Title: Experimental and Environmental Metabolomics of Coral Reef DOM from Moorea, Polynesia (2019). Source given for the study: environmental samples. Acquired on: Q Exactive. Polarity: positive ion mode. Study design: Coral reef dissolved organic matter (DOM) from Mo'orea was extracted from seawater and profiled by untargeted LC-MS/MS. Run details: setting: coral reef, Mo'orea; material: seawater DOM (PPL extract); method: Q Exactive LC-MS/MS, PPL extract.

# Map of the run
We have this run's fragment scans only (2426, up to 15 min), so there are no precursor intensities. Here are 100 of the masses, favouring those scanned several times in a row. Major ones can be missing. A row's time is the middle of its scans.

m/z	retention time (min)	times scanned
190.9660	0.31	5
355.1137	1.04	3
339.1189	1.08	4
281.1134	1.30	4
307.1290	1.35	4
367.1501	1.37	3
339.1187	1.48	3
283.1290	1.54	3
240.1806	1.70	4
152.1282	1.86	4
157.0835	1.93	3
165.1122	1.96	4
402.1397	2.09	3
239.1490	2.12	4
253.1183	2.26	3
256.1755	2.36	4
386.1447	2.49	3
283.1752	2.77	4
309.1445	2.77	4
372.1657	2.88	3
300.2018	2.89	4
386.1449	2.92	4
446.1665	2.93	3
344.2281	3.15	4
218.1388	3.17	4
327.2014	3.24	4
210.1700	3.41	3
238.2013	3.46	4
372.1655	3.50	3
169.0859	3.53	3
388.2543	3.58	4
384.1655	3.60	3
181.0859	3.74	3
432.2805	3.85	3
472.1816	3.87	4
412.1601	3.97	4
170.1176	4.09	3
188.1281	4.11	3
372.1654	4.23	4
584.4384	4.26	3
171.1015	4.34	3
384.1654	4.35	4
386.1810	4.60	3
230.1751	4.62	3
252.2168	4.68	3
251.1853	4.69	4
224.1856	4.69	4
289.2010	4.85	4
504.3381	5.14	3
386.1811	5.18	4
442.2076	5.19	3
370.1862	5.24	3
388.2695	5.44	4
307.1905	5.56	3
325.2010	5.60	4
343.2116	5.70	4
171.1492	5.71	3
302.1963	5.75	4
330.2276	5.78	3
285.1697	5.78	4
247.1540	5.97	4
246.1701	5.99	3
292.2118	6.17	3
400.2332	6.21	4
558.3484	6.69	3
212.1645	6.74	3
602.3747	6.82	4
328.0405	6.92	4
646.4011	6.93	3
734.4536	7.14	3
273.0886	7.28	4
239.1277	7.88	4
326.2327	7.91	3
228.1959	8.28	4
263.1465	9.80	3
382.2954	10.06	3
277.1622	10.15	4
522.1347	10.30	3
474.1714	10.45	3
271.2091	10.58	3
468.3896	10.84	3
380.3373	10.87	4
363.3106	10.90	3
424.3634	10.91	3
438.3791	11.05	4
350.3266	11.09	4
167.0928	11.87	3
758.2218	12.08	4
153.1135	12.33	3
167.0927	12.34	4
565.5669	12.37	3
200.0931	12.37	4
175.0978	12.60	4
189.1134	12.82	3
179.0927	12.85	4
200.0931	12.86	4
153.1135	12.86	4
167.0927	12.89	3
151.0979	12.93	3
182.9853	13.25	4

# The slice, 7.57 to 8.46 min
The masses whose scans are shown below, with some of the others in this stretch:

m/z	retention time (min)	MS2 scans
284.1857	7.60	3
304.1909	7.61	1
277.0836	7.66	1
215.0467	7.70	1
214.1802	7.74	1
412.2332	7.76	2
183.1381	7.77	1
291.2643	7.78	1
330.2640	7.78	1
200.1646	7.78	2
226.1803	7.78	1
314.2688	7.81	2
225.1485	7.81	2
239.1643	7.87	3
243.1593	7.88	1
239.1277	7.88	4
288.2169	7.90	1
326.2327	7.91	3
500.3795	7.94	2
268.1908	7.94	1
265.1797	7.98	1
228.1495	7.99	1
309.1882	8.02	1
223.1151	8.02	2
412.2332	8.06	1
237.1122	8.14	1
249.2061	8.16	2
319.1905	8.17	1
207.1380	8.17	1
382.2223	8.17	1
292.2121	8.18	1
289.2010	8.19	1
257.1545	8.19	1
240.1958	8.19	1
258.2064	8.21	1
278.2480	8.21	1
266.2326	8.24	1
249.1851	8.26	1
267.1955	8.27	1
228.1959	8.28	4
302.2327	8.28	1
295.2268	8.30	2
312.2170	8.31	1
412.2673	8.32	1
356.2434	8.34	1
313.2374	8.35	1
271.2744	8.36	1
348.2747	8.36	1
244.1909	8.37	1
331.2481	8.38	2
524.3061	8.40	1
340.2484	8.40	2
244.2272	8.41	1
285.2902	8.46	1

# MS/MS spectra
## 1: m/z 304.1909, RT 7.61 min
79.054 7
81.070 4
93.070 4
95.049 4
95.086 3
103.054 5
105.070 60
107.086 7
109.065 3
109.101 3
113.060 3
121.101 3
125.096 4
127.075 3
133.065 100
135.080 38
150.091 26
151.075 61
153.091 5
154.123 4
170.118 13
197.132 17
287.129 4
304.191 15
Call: Composition C18H26NO3+; not identified further. (p = 1.00).
Peaks:
- m/z 304.191 precursor
- m/z 197.132 C15H17+
- m/z 170.118 C9H16NO2+
- m/z 154.123 C9H16NO+
- m/z 153.091 C9H13O2+
- m/z 151.075 C9H11O2+
- m/z 150.091 C9H12NO+
- m/z 135.080 C9H11O+
- m/z 133.065 C9H9O+
- m/z 125.096 C8H13O+
- m/z 107.086 C8H11+
- m/z 105.070 C8H9+
- m/z 103.054 C8H7+
- m/z 93.070 C7H9+
- m/z 81.070 C6H9+
- m/z 79.054 C6H7+

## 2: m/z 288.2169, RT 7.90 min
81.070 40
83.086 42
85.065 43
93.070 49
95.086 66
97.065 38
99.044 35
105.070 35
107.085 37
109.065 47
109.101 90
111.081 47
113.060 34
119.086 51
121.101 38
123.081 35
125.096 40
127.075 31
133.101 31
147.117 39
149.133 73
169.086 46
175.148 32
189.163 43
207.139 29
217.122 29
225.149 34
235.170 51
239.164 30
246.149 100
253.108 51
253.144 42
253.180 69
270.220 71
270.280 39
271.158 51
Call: Composition C15H30NO4+; not identified further. (p = 1.00).
Peaks:
- m/z 253.180 C15H25O3+
- m/z 239.164 C14H23O3+
- m/z 235.170 C15H23O2+
- m/z 225.149 C13H21O3+
- m/z 207.139 C13H19O2+
- m/z 189.163 C14H21+
- m/z 175.148 C13H19+
- m/z 149.133 C11H17+
- m/z 147.117 C11H15+
- m/z 133.101 C10H13+
- m/z 127.075 C7H11O2+
- m/z 125.096 C8H13O+
- m/z 123.081 C8H11O+
- m/z 121.101 C9H13+
- m/z 119.086 C9H11+
- m/z 113.060 C6H9O2+
- m/z 111.081 C7H11O+
- m/z 109.101 C8H13+
- m/z 109.065 C7H9O+
- m/z 107.085 C8H11+
- m/z 105.070 C8H9+
- m/z 99.044 C5H7O2+
- m/z 97.065 C6H9O+
- m/z 95.086 C7H11+
- m/z 93.070 C7H9+
- m/z 85.065 C5H9O+
- m/z 83.086 C6H11+
- m/z 81.070 C6H9+

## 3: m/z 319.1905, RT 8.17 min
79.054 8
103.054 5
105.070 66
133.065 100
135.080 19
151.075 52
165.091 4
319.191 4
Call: Composition C19H27O4+; not identified further. (p = 1.00).
Peaks:
- m/z 319.191 precursor
- m/z 151.075 C9H11O2+
- m/z 135.080 C9H11O+
- m/z 133.065 C9H9O+
- m/z 105.070 C8H9+
- m/z 103.054 C8H7+
- m/z 79.054 C6H7+

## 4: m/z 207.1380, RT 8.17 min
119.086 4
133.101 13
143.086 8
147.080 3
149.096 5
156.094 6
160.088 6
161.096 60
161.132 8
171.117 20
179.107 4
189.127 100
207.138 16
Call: C13H19O2+; most likely C13H18O2 as [M+H]+. No structure assigned. (p = 0.87).
Peaks:
- m/z 207.138 precursor
- m/z 189.127 C13H17O+
- m/z 171.117 C13H15+
- m/z 161.132 C12H17+
- m/z 161.096 C11H13O+
- m/z 149.096 C10H13O+
- m/z 143.086 C11H11+
- m/z 133.101 C10H13+

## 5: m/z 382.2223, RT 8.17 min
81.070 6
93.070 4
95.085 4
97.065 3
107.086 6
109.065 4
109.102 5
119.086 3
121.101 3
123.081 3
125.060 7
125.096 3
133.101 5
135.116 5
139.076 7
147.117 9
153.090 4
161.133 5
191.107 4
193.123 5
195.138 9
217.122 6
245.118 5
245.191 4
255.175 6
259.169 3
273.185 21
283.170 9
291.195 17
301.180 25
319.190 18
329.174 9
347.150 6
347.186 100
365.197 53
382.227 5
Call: C20H32NO6+; most likely C20H28O6 as [M+NH4]+. No structure assigned. (p = 0.98).
Peaks:
- m/z 382.227 precursor
- m/z 365.197 C20H29O6+
- m/z 347.186 C20H27O5+
- m/z 329.174 C20H25O4+
- m/z 319.190 C19H27O4+
- m/z 301.180 C19H25O3+
- m/z 291.195 C18H27O3+
- m/z 283.170 C19H23O2+
- m/z 273.185 C18H25O2+
- m/z 255.175 C18H23O+
- m/z 245.191 C17H25O+
- m/z 217.122 C14H17O2+
- m/z 195.138 C12H19O2+
- m/z 193.123 C12H17O2+
- m/z 191.107 C12H15O2+
- m/z 161.133 C12H17+
- m/z 147.117 C11H15+
- m/z 139.076 C8H11O2+
- m/z 135.116 C10H15+
- m/z 133.101 C10H13+
- m/z 125.060 C7H9O2+
- m/z 109.102 C8H13+
- m/z 109.065 C7H9O+
- m/z 107.086 C8H11+
- m/z 95.085 C7H11+
- m/z 81.070 C6H9+

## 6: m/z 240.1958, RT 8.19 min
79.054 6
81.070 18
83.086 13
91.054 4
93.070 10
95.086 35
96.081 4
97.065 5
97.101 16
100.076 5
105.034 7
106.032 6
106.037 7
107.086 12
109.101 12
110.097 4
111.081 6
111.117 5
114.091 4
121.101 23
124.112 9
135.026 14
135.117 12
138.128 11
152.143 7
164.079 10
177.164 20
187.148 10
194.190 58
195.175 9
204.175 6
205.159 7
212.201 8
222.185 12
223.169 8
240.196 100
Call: Composition C14H26NO2+; not identified further. (p = 1.00).
Peaks:
- m/z 240.196 precursor
- m/z 223.169 C14H23O2+
- m/z 222.185 C14H24NO+
- m/z 212.201 C13H26NO+
- m/z 205.159 C14H21O+
- m/z 204.175 C14H22N+
- m/z 195.175 C13H23O+
- m/z 194.190 C13H24N+
- m/z 187.148 C14H19+
- m/z 177.164 C13H21+
- m/z 152.143 C10H18N+
- m/z 138.128 C9H16N+
- m/z 135.117 C10H15+
- m/z 124.112 C8H14N+
- m/z 121.101 C9H13+
- m/z 114.091 C6H12NO+
- m/z 111.117 C8H15+
- m/z 111.081 C7H11O+
- m/z 110.097 C7H12N+
- m/z 109.101 C8H13+
- m/z 107.086 C8H11+
- m/z 105.034 C7H5O+
- m/z 100.076 C5H10NO+
- m/z 97.101 C7H13+
- m/z 97.065 C6H9O+
- m/z 96.081 C6H10N+
- m/z 95.086 C7H11+
- m/z 93.070 C7H9+
- m/z 91.054 C7H7+
- m/z 83.086 C6H11+
- m/z 81.070 C6H9+
- m/z 79.054 C6H7+

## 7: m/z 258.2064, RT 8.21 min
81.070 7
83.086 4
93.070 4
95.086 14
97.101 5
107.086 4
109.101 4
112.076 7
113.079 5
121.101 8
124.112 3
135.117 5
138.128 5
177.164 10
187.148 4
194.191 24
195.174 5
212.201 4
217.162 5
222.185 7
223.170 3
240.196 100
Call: C14H28NO3+; most likely C14H27NO3 as [M+H]+. No structure assigned. (p = 0.99). Class: Fatty Acyls.
Peaks:
- m/z 240.196 C14H26NO2+
- m/z 222.185 C14H24NO+
- m/z 212.201 C13H26NO+
- m/z 195.174 C13H23O+
- m/z 194.191 C13H24N+
- m/z 177.164 C13H21+
- m/z 138.128 C9H16N+
- m/z 135.117 C10H15+
- m/z 121.101 C9H13+
- m/z 112.076 C6H10NO+
- m/z 109.101 C8H13+
- m/z 107.086 C8H11+
- m/z 97.101 C7H13+
- m/z 95.086 C7H11+
- m/z 83.086 C6H11+
- m/z 81.070 C6H9+
Ranked candidates for C14H27NO3 [M+H]+:
- 14-amino-14-oxotetradecanoic acid, NC(=O)CCCCCCCCCCCCC(=O)O (in silico): 0.12
- 14-amino-7-oxotetradecanoic acid, NCCCCCCCC(=O)CCCCCC(=O)O: 0.06
- other: 0.82

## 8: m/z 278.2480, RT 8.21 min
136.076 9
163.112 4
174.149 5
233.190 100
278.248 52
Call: Composition C18H32NO+; not identified further. (p = 1.00). Class: Benzene and substituted derivatives.
Peaks:
- m/z 278.248 precursor
- m/z 233.190 C16H25O+
- m/z 163.112 C11H15O+
- m/z 136.076 C8H10NO+

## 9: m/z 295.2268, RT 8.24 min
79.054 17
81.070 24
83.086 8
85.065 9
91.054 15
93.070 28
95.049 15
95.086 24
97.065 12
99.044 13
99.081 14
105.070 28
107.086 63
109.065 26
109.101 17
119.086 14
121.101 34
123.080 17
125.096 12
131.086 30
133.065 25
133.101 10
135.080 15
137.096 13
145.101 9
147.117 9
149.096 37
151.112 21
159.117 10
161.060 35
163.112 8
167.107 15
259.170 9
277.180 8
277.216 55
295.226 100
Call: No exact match. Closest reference: FA 18:3;O2 ([M+H-H2O]+ 293.2111), shifted by +2.0157 (+H2). That gives C18H31O3+. Treat the relationship as a lead only.
Peaks:
- m/z 295.226 precursor
- m/z 277.216 C18H29O2+
- m/z 163.112 C11H15O+
- m/z 159.117 C12H15+
- m/z 151.112 C10H15O+
- m/z 149.096 C10H13O+
- m/z 147.117 C11H15+
- m/z 145.101 C11H13+
- m/z 137.096 C9H13O+
- m/z 135.080 C9H11O+
- m/z 133.101 C10H13+
- m/z 131.086 C10H11+
- m/z 125.096 C8H13O+
- m/z 123.080 C8H11O+
- m/z 121.101 C9H13+
- m/z 119.086 C9H11+
- m/z 109.101 C8H13+
- m/z 109.065 C7H9O+
- m/z 107.086 C8H11+
- m/z 105.070 C8H9+
- m/z 99.081 C6H11O+
- m/z 97.065 C6H9O+
- m/z 95.086 C7H11+
- m/z 95.049 C6H7O+
- m/z 93.070 C7H9+
- m/z 91.054 C7H7+
- m/z 85.065 C5H9O+
- m/z 83.086 C6H11+
- m/z 81.070 C6H9+
- m/z 79.054 C6H7+

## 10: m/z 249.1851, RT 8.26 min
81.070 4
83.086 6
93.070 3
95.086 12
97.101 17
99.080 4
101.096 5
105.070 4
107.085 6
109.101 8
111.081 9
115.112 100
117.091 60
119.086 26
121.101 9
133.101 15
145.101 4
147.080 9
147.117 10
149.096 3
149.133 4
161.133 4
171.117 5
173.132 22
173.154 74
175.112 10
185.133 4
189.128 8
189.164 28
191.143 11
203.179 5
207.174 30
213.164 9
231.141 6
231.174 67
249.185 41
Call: Composition C16H25O2+; not identified further. (p = 0.98).
Peaks:
- m/z 249.185 precursor
- m/z 231.174 C16H23O+
- m/z 213.164 C16H21+
- m/z 207.174 C14H23O+
- m/z 203.179 C15H23+
- m/z 191.143 C13H19O+
- m/z 189.164 C14H21+
- m/z 189.128 C13H17O+
- m/z 185.133 C14H17+
- m/z 175.112 C12H15O+
- m/z 173.154 C10H21O2+
- m/z 173.132 C13H17+
- m/z 171.117 C13H15+
- m/z 161.133 C12H17+
- m/z 149.133 C11H17+
- m/z 147.117 C11H15+
- m/z 147.080 C10H11O+
- m/z 133.101 C10H13+
- m/z 121.101 C9H13+
- m/z 119.086 C9H11+
- m/z 117.091 C6H13O2+
- m/z 115.112 C7H15O+
- m/z 111.081 C7H11O+
- m/z 109.101 C8H13+
- m/z 107.085 C8H11+
- m/z 105.070 C8H9+
- m/z 101.096 C6H13O+
- m/z 99.080 C6H11O+
- m/z 97.101 C7H13+
- m/z 95.086 C7H11+
- m/z 83.086 C6H11+

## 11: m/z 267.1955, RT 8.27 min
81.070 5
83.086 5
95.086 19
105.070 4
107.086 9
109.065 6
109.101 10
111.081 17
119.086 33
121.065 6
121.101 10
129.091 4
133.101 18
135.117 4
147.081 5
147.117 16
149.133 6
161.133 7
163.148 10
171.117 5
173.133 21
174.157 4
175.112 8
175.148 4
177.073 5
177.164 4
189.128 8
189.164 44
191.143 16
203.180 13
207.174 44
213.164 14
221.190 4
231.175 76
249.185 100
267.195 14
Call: C16H27O3+; most likely C16H26O3 as [M+H]+. No structure assigned. (p = 0.89).
Peaks:
- m/z 267.195 precursor
- m/z 249.185 C16H25O2+
- m/z 231.175 C16H23O+
- m/z 221.190 C15H25O+
- m/z 213.164 C16H21+
- m/z 207.174 C14H23O+
- m/z 203.180 C15H23+
- m/z 191.143 C13H19O+
- m/z 189.164 C14H21+
- m/z 189.128 C13H17O+
- m/z 177.164 C13H21+
- m/z 175.148 C13H19+
- m/z 173.133 C13H17+
- m/z 171.117 C13H15+
- m/z 163.148 C12H19+
- m/z 161.133 C12H17+
- m/z 149.133 C11H17+
- m/z 147.117 C11H15+
- m/z 135.117 C10H15+
- m/z 133.101 C10H13+
- m/z 121.101 C9H13+
- m/z 121.065 C8H9O+
- m/z 119.086 C9H11+
- m/z 111.081 C7H11O+
- m/z 109.101 C8H13+
- m/z 109.065 C7H9O+
- m/z 107.086 C8H11+
- m/z 105.070 C8H9+
- m/z 95.086 C7H11+
- m/z 83.086 C6H11+
- m/z 81.070 C6H9+

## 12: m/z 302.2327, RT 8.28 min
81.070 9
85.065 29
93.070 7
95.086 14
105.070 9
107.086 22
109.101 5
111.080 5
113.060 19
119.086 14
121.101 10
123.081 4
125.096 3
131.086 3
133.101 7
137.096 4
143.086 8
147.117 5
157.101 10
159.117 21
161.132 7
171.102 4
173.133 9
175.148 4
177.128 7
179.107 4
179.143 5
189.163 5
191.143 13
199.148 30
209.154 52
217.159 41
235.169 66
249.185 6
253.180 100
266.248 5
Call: Composition C16H32NO4+; not identified further. (p = 0.99).
Peaks:
- m/z 253.180 C15H25O3+
- m/z 249.185 C16H25O2+
- m/z 235.169 C15H23O2+
- m/z 217.159 C15H21O+
- m/z 209.154 C13H21O2+
- m/z 199.148 C15H19+
- m/z 191.143 C13H19O+
- m/z 189.163 C14H21+
- m/z 175.148 C13H19+
- m/z 173.133 C13H17+
- m/z 161.132 C12H17+
- m/z 159.117 C12H15+
- m/z 157.101 C12H13+
- m/z 147.117 C11H15+
- m/z 143.086 C11H11+
- m/z 137.096 C9H13O+
- m/z 133.101 C10H13+
- m/z 121.101 C9H13+
- m/z 119.086 C9H11+
- m/z 113.060 C6H9O2+
- m/z 111.080 C7H11O+
- m/z 109.101 C8H13+
- m/z 107.086 C8H11+
- m/z 105.070 C8H9+
- m/z 95.086 C7H11+
- m/z 93.070 C7H9+
- m/z 85.065 C5H9O+
- m/z 81.070 C6H9+

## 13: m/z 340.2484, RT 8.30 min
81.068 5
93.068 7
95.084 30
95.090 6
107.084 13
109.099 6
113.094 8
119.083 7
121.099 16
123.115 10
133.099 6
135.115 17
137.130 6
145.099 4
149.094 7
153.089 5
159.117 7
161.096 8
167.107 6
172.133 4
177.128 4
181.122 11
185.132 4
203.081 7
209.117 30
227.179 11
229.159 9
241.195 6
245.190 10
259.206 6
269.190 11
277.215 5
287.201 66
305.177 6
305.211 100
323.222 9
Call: C19H34NO4+; most likely C19H30O4 as [M+NH4]+. No structure assigned. (p = 0.98).
Peaks:
- m/z 323.222 C19H31O4+
- m/z 305.211 C19H29O3+
- m/z 287.201 C19H27O2+
- m/z 269.190 C19H25O+
- m/z 259.206 C18H27O+
- m/z 245.190 C17H25O+
- m/z 241.195 C18H25+
- m/z 229.159 C16H21O+
- m/z 227.179 C17H23+
- m/z 209.117 C12H17O3+
- m/z 185.132 C14H17+
- m/z 181.122 C11H17O2+
- m/z 177.128 C12H17O+
- m/z 172.133 C9H18NO2+
- m/z 167.107 C10H15O2+
- m/z 161.096 C11H13O+
- m/z 159.117 C12H15+

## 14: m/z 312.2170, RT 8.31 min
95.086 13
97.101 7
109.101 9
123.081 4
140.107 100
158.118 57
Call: Composition C17H30NO4+; not identified further. (p = 1.00).
Peaks:
- m/z 158.118 C8H16NO2+
- m/z 140.107 C8H14NO+
- m/z 123.081 C8H11O+
- m/z 109.101 C8H13+
- m/z 97.101 C7H13+
- m/z 95.086 C7H11+

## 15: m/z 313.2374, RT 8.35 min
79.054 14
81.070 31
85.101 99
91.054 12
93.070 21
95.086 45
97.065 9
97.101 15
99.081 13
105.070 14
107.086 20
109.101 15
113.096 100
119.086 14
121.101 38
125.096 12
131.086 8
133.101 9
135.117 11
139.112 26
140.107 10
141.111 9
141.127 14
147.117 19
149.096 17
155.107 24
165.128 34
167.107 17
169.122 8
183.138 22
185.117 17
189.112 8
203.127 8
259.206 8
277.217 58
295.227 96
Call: Composition C18H33O4+; not identified further. (p = 0.99).
Peaks:
- m/z 295.227 C18H31O3+
- m/z 277.217 C18H29O2+
- m/z 259.206 C18H27O+
- m/z 203.127 C10H19O4+
- m/z 189.112 C9H17O4+
- m/z 185.117 C10H17O3+
- m/z 183.138 C11H19O2+
- m/z 169.122 C10H17O2+
- m/z 167.107 C10H15O2+
- m/z 165.128 C11H17O+
- m/z 155.107 C9H15O2+
- m/z 149.096 C10H13O+
- m/z 147.117 C11H15+
- m/z 141.127 C9H17O+
- m/z 139.112 C9H15O+
- m/z 135.117 C10H15+
- m/z 133.101 C10H13+
- m/z 131.086 C10H11+
- m/z 125.096 C8H13O+
- m/z 121.101 C9H13+
- m/z 119.086 C9H11+
- m/z 113.096 C7H13O+
- m/z 109.101 C8H13+
- m/z 107.086 C8H11+
- m/z 105.070 C8H9+
- m/z 99.081 C6H11O+
- m/z 97.101 C7H13+
- m/z 97.065 C6H9O+
- m/z 95.086 C7H11+
- m/z 93.070 C7H9+
- m/z 91.054 C7H7+
- m/z 85.101 C6H13+
- m/z 81.070 C6H9+
- m/z 79.054 C6H7+
Ranked candidates for C18H32O4 [M+H]+:
- 10,12-dioxooctadecanoic acid, CCCCCCC(=O)CC(=O)CCCCCCCCC(=O)O: 0.13
- other: 0.87

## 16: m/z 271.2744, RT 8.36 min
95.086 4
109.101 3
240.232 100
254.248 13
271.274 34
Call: C16H35N2O+; most likely C16H34N2O as [M+H]+. No structure assigned. (p = 0.99).
Peaks:
- m/z 271.274 precursor
- m/z 254.248 C16H32NO+
- m/z 240.232 C15H30NO+
Ranked candidates for C16H34N2O [M+H]+:
- N-[3-(methylamino)propyl]dodecanamide, CCCCCCCCCCCC(=O)NCCCNC: 0.10
- N-(3-aminopropyl)-N-methyldodecanamide, CCCCCCCCCCCC(=O)N(C)CCCN: 0.04
- other: 0.86

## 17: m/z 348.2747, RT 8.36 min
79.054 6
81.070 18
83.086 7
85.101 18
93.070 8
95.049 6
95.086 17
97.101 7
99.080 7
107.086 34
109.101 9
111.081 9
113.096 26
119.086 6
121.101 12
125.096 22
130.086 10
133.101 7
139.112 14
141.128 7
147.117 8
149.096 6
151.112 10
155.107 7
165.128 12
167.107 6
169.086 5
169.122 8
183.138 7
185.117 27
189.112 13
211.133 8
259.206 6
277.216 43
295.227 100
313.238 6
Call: A weak lead: FA 18:1;O3, C18H34O5, [M+NH4]+. (p = 0.58).
Peaks:
- m/z 313.238 C18H33O4+
- m/z 295.227 C18H31O3+
- m/z 277.216 C18H29O2+
- m/z 259.206 C18H27O+
- m/z 189.112 C9H17O4+
- m/z 185.117 C10H17O3+
- m/z 183.138 C11H19O2+
- m/z 169.122 C10H17O2+
- m/z 169.086 C9H13O3+
- m/z 167.107 C10H15O2+
- m/z 165.128 C11H17O+
- m/z 155.107 C9H15O2+
- m/z 151.112 C10H15O+
- m/z 149.096 C10H13O+
- m/z 147.117 C11H15+
- m/z 141.128 C9H17O+
- m/z 139.112 C9H15O+
- m/z 133.101 C10H13+
- m/z 125.096 C8H13O+
- m/z 121.101 C9H13+
- m/z 119.086 C9H11+
- m/z 113.096 C7H13O+
- m/z 111.081 C7H11O+
- m/z 109.101 C8H13+
- m/z 107.086 C8H11+
- m/z 99.080 C6H11O+
- m/z 97.101 C7H13+
- m/z 95.086 C7H11+
- m/z 95.049 C6H7O+
- m/z 93.070 C7H9+
- m/z 85.101 C6H13+
- m/z 83.086 C6H11+
- m/z 81.070 C6H9+
- m/z 79.054 C6H7+

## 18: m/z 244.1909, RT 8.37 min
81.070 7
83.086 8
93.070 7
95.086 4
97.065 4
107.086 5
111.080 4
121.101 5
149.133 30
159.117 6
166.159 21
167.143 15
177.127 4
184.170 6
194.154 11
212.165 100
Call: Composition C13H26NO3+; not identified further. (p = 1.00). Class: Fatty Acyls.
Peaks:
- m/z 212.165 C12H22NO2+
- m/z 194.154 C12H20NO+
- m/z 184.170 C11H22NO+
- m/z 177.127 C12H17O+
- m/z 167.143 C11H19O+
- m/z 166.159 C11H20N+
- m/z 159.117 C12H15+
- m/z 149.133 C11H17+
- m/z 121.101 C9H13+
- m/z 107.086 C8H11+
- m/z 93.070 C7H9+
- m/z 83.086 C6H11+
- m/z 81.070 C6H9+

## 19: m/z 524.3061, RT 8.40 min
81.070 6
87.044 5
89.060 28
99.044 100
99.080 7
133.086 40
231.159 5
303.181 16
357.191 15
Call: C24H46NO11+; most likely C24H42O11 as [M+NH4]+. No structure assigned. (p = 0.98). Class: Organooxygen compounds.
Peaks:
- m/z 303.181 C15H27O6+
- m/z 231.159 C12H23O4+
- m/z 133.086 C6H13O3+
- m/z 99.080 C6H11O+
- m/z 99.044 C5H7O2+
- m/z 89.060 C4H9O2+
- m/z 87.044 C4H7O2+
- m/z 81.070 C6H9+

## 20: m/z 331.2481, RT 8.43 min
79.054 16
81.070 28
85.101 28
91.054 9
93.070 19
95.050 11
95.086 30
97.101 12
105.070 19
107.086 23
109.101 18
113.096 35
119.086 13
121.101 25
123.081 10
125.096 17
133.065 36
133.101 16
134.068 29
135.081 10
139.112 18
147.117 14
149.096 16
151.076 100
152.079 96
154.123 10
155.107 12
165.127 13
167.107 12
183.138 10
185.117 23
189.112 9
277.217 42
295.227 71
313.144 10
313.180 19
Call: Comes out with scan 17, and the two masses fit one molecule, C18H34O5, as [M+NH4]+ there and [M+H]+ here. So this ion is probably C18H35O5+.
Peaks:
- m/z 295.227 C18H31O3+
- m/z 277.217 C18H29O2+
- m/z 189.112 C9H17O4+
- m/z 185.117 C10H17O3+
- m/z 183.138 C11H19O2+
- m/z 167.107 C10H15O2+
- m/z 165.127 C11H17O+
- m/z 155.107 C9H15O2+
- m/z 151.076 C9H11O2+
- m/z 149.096 C10H13O+
- m/z 147.117 C11H15+
- m/z 139.112 C9H15O+
- m/z 135.081 C9H11O+
- m/z 133.101 C10H13+
- m/z 133.065 C9H9O+
- m/z 125.096 C8H13O+
- m/z 123.081 C8H11O+
- m/z 121.101 C9H13+
- m/z 119.086 C9H11+
- m/z 113.096 C7H13O+
- m/z 109.101 C8H13+
- m/z 107.086 C8H11+
- m/z 105.070 C8H9+
- m/z 97.101 C7H13+
- m/z 95.086 C7H11+
- m/z 95.050 C6H7O+
- m/z 93.070 C7H9+
- m/z 91.054 C7H7+
- m/z 85.101 C6H13+
- m/z 81.070 C6H9+
- m/z 79.054 C6H7+

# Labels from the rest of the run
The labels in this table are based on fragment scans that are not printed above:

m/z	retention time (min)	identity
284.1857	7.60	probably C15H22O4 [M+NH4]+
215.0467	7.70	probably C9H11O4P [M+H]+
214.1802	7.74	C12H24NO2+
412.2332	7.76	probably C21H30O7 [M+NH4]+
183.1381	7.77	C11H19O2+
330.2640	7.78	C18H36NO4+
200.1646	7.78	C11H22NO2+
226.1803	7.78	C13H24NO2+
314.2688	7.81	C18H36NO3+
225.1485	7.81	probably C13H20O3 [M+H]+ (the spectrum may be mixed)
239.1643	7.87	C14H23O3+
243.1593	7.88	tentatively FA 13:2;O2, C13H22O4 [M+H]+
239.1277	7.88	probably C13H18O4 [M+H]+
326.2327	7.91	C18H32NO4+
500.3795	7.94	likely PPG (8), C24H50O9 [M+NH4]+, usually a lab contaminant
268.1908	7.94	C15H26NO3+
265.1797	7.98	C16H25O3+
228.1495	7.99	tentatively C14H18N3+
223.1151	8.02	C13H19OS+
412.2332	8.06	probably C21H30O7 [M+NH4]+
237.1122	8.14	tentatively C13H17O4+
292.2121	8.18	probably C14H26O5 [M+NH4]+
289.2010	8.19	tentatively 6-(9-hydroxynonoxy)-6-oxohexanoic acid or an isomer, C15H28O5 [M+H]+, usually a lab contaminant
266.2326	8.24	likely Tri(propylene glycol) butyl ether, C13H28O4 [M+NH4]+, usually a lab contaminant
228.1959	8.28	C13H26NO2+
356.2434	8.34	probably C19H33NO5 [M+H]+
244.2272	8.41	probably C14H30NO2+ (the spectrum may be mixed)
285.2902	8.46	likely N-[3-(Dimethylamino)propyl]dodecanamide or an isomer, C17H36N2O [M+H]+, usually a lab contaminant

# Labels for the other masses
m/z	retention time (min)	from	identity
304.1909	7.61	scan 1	C18H26NO3+
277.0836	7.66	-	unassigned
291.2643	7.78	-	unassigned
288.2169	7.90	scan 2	C15H30NO4+
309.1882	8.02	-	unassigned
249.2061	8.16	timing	probably [M+H]+ of the molecule that gives 266.2326 (likely Tri(propylene glycol) butyl ether), usually a lab contaminant
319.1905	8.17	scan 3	C19H27O4+
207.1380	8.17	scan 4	probably C13H18O2 [M+H]+
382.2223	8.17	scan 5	probably C20H28O6 [M+NH4]+
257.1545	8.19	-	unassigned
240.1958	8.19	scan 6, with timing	probably [M+H-H2O]+ of the molecule that gives 258.2064 (C14H27NO3)
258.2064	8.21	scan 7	probably C14H27NO3 [M+H]+
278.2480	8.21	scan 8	C18H32NO+
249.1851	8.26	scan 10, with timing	probably [M+H-H2O]+ of the molecule that gives 267.1955 (C16H26O3)
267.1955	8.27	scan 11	probably C16H26O3 [M+H]+
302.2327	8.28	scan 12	C16H32NO4+
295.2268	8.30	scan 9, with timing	probably [M+H-2H2O]+ of the molecule that gives 348.2747 (tentatively FA 18:1;O3)
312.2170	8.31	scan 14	C17H30NO4+
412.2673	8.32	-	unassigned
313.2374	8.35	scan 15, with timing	probably [M+H-H2O]+ of the molecule that gives 348.2747 (tentatively FA 18:1;O3)
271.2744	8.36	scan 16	probably C16H34N2O [M+H]+
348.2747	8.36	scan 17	tentatively FA 18:1;O3, C18H34O5 [M+NH4]+
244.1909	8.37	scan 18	C13H26NO3+
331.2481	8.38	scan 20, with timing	probably [M+H]+ of the molecule that gives 348.2747 (tentatively FA 18:1;O3)
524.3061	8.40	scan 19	probably C24H42O11 [M+NH4]+
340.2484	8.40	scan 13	probably C19H30O4 [M+NH4]+

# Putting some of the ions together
- At 8.21 min, 2 masses probably come from one molecule, C14H27NO3: 258.2064 [M+H]+ and 240.1958 [M+H-H2O]+.
- At 8.24 min, 2 masses probably come from one molecule, likely Tri(propylene glycol) butyl ether (C13H28O4), usually a lab contaminant: 266.2326 [M+NH4]+ and 249.2061 [M+H]+.
- At 8.27 min, 2 masses probably come from one molecule, C16H26O3: 267.1955 [M+H]+ and 249.1851 [M+H-H2O]+.
- At 8.36 min, 4 masses probably come from one molecule, tentatively FA 18:1;O3 (C18H34O5): 348.2747 [M+NH4]+, 331.2481 [M+H]+, 313.2374 [M+H-H2O]+ and 295.2268 [M+H-2H2O]+.